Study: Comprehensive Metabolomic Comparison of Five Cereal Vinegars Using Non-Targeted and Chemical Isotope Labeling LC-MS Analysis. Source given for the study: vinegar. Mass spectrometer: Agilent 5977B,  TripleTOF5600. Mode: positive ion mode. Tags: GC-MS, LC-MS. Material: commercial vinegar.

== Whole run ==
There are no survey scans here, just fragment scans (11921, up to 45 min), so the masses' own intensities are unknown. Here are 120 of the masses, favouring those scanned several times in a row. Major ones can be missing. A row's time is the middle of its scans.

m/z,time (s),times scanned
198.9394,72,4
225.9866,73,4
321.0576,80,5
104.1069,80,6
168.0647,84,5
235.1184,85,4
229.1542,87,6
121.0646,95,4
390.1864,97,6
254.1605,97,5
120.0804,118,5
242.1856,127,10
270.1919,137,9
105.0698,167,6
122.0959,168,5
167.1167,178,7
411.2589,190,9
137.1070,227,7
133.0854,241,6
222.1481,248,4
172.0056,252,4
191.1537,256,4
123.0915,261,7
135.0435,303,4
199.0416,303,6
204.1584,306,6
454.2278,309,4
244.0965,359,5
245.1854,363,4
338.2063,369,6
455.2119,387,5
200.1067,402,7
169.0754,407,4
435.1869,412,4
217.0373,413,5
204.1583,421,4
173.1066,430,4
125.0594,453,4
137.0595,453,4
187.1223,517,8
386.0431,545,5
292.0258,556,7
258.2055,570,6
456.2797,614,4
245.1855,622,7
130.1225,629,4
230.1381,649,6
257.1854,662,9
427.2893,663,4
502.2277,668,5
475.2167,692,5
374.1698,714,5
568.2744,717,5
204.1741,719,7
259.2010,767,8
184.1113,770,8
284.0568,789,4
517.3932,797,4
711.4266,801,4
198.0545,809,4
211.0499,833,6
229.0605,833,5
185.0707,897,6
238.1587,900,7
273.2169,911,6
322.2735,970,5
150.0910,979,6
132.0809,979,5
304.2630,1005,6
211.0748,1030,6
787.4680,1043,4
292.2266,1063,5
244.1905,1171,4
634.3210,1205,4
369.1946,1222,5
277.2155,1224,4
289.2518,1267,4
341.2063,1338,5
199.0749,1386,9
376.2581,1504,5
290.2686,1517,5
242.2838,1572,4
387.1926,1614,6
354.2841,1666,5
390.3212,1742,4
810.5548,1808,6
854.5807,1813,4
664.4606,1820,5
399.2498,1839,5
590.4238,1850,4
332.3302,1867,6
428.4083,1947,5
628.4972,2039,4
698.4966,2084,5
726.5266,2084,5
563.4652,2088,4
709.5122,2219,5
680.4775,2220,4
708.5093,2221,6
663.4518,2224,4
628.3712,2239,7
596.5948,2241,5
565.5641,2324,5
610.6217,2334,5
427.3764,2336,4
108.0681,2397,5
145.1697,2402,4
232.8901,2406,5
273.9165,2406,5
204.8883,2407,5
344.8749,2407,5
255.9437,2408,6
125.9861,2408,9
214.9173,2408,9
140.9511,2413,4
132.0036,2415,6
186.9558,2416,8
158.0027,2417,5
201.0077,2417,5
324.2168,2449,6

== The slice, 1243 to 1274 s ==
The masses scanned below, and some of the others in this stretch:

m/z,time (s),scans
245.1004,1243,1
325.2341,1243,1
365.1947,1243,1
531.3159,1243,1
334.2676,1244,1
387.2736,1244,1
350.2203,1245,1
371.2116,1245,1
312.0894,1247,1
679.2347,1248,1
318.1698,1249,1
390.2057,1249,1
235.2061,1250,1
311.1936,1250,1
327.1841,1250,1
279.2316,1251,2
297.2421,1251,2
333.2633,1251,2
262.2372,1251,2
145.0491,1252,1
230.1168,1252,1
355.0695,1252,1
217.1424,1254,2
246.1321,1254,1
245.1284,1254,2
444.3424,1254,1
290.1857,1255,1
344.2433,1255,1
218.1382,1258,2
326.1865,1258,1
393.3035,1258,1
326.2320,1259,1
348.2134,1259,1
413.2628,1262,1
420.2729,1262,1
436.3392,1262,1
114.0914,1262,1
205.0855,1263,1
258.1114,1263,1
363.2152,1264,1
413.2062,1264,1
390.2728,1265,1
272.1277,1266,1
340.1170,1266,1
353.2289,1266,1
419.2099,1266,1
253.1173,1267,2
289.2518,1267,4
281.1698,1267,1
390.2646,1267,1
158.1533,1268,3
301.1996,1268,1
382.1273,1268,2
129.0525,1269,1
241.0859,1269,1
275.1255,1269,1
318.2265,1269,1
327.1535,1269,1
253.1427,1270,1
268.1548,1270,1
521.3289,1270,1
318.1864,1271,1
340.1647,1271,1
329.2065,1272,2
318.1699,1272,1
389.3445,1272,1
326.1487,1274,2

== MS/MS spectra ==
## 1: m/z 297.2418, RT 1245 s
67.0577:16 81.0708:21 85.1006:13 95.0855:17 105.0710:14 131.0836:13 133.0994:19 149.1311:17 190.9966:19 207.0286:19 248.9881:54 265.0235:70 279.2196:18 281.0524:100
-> Ion formula probably C18H33O3+. Much of the strong signal is not assigned to this ion.

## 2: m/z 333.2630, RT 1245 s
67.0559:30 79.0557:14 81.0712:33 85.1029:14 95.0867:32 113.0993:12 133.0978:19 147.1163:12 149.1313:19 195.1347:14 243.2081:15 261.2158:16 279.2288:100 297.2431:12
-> Ion formula probably C18H37O5+. This ion alone may not settle the call.

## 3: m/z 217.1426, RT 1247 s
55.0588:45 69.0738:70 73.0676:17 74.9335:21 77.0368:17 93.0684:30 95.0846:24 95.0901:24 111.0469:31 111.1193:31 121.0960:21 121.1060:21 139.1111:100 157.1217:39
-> Precursor loses C2H4O2 to 157.1217.

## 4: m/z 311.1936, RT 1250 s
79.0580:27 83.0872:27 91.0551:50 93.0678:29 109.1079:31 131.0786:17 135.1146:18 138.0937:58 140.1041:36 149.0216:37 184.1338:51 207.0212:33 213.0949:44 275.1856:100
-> Small ions: 91.0551 C7H7+. Commonly read as 91.0551 (benzyl or tropylium), though other structures fit.

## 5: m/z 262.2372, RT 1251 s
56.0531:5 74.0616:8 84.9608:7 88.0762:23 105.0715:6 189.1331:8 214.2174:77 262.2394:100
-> Ion formula probably C14H32NO3+. A better scan would help confirm this. Confidence 0.76.
Fragment ions: 262.2394 = C14H32NO3+ (precursor) | 214.2174 = C13H28NO+ loss of CH4O2 | 88.0762 = C4H10NO+

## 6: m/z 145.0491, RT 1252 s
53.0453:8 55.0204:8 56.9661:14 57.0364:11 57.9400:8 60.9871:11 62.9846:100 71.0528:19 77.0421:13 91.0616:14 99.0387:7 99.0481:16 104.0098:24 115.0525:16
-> Ion formula probably C6H9O4+. Much of the strong signal is not assigned to this ion.

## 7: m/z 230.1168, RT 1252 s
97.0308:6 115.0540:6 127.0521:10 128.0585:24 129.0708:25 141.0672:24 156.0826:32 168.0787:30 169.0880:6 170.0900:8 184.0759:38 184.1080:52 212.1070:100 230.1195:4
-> Precursor loses H2O to 212.1070, C2H6O to 184.0759. Small ions: 129.0708 C10H9+, 115.0540 C9H7+.

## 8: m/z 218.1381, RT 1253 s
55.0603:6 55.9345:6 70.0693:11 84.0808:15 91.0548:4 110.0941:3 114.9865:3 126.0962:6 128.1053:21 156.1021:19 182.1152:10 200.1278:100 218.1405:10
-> Ion formula probably C10H20NO4+. This ion alone may not settle the call. Confidence 0.84.
Fragment ions: 218.1405 = C10H20NO4+ (precursor) | 200.1278 = C10H18NO3+ loss of H2O | 156.1021 = C8H14NO2+ loss of C2H6O2 | 91.0548 = C7H7+ | 84.0808 = C5H10N+

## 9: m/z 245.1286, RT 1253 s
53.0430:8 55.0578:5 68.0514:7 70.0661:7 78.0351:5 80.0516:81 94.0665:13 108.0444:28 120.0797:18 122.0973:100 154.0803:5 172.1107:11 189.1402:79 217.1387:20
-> Small ions: 122.0973 C8H12N+, 70.0661 C4H8N+.

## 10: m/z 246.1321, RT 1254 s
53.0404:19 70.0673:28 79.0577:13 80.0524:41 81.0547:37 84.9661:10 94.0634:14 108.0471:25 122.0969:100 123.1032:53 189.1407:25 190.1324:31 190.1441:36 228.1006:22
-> Small ions: 122.0969 C8H12N+.

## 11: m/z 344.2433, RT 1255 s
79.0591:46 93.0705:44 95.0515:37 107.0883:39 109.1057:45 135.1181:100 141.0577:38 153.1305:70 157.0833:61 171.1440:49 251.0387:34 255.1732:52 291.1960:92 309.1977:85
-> Small ions: 135.1181 C10H15+, 93.0705 C7H9+.

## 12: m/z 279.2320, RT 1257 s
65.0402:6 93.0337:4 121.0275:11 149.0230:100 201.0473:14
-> The ion is C18H31O2+. A better scan would help confirm this. Much of the strong signal is not assigned to this ion.

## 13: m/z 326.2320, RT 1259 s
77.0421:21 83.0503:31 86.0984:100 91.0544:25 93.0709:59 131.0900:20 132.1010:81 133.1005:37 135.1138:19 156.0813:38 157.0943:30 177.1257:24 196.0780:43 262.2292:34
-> Ion C18H32NO4+, likely [M+H]+ of C18H31NO4; structure open.

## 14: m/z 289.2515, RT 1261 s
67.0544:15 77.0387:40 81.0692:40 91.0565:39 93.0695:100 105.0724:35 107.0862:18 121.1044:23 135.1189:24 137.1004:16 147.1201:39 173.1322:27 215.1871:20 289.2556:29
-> The ion is C20H33O+. A better scan would help confirm this. Confidence 0.94.
Fragment ions: 289.2556 = C20H33O+ (precursor) | 173.1322 = C13H17+ | 107.0862 = C8H11+ | 93.0695 = C7H9+ | 81.0692 = C6H9+ | 77.0387 = C6H5+ | 67.0544 = C5H7+

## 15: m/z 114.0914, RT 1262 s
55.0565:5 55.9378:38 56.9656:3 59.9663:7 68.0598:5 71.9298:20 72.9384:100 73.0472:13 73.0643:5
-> Ion formula probably C6H12NO+. This ion alone may not settle the call. Much of the strong signal is not assigned to this ion.

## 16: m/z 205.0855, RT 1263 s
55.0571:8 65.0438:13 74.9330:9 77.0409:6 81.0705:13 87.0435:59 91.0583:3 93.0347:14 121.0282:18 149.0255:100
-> The ion is C12H13O3+. A better scan would help confirm this. Much of the strong signal is not assigned to this ion.

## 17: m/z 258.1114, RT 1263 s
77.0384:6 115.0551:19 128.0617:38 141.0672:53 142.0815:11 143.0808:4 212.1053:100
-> Small ions: 115.0551 C9H7+, 77.0384 C6H5+.

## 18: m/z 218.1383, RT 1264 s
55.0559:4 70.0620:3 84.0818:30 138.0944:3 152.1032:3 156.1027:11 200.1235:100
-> Ion formula probably C10H20NO4+. This ion alone may not settle the call. Much of the strong signal is not assigned to this ion.

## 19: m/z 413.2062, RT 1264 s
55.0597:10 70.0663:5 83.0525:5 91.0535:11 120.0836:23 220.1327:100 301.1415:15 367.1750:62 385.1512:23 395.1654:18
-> Ion formula probably C23H29N2O5+. Confidence 0.65.
Fragment ions: 301.1415 = C18H21O4+ | 220.1327 = C13H18NO2+ | 91.0535 = C7H7+ | 70.0663 = C4H8N+
Candidates for C23H28N2O5 [M+H]+, with the chance of each: CCC(C)C(NC(=O)OCc1ccccc1)C(=O)NC(Cc1ccccc1)C(=O)O, p=0.08 | Cc1ccccc1NC(=O)COC(=O)C(C(C)C)N1C(=O)C2C3CCC(C3)C2C1=O, p=0.04 | something else, p=0.88

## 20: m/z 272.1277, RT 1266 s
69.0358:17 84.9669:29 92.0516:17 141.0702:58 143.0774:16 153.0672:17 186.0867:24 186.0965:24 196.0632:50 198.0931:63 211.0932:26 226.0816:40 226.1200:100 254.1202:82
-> The ion is C16H18NO3+.

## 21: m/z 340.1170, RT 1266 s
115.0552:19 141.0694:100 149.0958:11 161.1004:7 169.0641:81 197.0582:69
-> Ion formula probably C19H18NO5+. Confidence 0.59.
Fragment ions: 169.0641 = C12H9O+ | 149.0958 = C10H13O+ | 141.0694 = C11H9+ | 115.0552 = C9H7+

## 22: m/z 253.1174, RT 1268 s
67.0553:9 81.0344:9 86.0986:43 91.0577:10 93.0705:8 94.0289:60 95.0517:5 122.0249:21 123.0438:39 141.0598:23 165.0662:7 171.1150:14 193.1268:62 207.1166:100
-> Small ions: 93.0705 C7H9+, 81.0344 C5H5O+, 67.0553 C5H7+.

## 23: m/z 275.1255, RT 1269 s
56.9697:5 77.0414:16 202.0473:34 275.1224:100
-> Ion formula probably C14H20NaO4+. This ion alone may not settle the call.

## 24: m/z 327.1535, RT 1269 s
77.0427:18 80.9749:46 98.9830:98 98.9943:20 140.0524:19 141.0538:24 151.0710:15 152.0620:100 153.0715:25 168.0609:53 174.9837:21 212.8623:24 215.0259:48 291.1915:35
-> Ion formula probably C18H20N3O3+. What was isolated is the M+1 isotope of that ion.

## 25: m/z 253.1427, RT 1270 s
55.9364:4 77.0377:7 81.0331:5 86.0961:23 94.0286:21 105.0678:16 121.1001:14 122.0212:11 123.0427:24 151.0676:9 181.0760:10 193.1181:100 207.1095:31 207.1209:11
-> Precursor loses C5H8O4 to 121.1001. Small ions: 86.0961 C5H12N+. Commonly read as 86.0961 (leucine or isoleucine immonium), though other structures fit.

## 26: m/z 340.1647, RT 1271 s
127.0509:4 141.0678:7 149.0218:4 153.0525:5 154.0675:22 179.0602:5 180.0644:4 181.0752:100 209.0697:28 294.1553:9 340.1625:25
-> Ion C19H22N3O3+, likely [M+H]+ of C19H21N3O3; structure open. Confidence 0.97.
Fragment ions: 340.1625 = C19H22N3O3+ (precursor) | 209.0697 = C13H9N2O+ | 181.0752 = C12H9N2+ | 180.0644 = C9H10NO3+ | 179.0602 = C12H7N2+
Candidates for C19H21N3O3 [M+H]+, with the chance of each: Cc1nc(C(=O)NC(CC(C)C)C(=O)O)cc2c1[nH]c1ccccc12, p=0.05 | CCC(C)C(NC(=O)c1cc2c([nH]c3ccccc32)c(C)n1)C(=O)O, p=0.05 | something else, p=0.90

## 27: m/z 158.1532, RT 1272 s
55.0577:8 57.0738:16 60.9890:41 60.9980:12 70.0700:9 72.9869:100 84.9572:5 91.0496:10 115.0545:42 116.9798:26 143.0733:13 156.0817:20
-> Unassigned.

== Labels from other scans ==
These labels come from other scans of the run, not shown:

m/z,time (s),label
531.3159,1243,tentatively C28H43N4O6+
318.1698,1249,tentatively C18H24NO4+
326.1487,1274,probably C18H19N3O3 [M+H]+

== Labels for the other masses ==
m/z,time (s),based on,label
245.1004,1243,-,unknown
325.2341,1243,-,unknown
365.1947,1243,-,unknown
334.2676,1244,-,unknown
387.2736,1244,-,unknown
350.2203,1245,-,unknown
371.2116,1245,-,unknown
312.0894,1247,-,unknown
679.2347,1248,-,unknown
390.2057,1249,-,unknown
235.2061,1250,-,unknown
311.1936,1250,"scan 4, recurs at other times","unknown (perhaps background, or a peak's tail)"
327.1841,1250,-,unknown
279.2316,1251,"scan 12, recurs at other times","probably C18H31O2+ (the spectrum may be mixed) (perhaps background, or a peak's tail)"
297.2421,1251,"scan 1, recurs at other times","tentatively C18H33O3+ (the spectrum may be mixed) (perhaps background, or a peak's tail)"
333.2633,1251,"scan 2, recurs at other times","tentatively C18H37O5+ (perhaps background, or a peak's tail)"
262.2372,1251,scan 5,tentatively C14H32NO3+
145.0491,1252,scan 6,tentatively C6H9O4+ (the spectrum may be mixed)
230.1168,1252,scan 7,unknown
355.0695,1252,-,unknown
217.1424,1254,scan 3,unknown
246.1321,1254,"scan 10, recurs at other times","unknown (perhaps background, or a peak's tail)"
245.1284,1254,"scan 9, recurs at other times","unknown (perhaps background, or a peak's tail)"
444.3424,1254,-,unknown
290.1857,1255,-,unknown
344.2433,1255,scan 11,unknown
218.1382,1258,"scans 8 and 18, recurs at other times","tentatively C10H20NO4+ (perhaps background, or a peak's tail)"
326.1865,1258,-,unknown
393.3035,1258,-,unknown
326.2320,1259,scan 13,probably C18H31NO4 [M+H]+
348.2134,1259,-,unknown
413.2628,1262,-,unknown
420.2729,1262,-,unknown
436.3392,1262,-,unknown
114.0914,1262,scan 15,tentatively C6H12NO+ (the spectrum may be mixed)
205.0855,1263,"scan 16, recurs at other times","probably C12H13O3+ (the spectrum may be mixed) (perhaps background, or a peak's tail)"
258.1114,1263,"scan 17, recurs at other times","unknown (perhaps background, or a peak's tail)"
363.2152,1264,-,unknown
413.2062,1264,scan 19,tentatively C23H29N2O5+
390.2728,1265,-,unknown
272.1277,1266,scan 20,probably C16H18NO3+
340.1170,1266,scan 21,tentatively C19H18NO5+
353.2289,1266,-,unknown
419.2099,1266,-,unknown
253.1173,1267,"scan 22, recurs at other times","unknown (perhaps background, or a peak's tail)"
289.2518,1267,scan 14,probably C20H33O+
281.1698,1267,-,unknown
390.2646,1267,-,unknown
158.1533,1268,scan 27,unknown
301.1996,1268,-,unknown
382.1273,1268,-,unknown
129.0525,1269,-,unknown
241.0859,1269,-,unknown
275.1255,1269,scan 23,tentatively C14H20NaO4+
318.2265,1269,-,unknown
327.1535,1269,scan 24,perhaps an isotope peak of C18H20N3O3+
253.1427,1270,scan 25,unknown
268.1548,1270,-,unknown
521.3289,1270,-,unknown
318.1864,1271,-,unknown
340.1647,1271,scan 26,probably C19H21N3O3 [M+H]+
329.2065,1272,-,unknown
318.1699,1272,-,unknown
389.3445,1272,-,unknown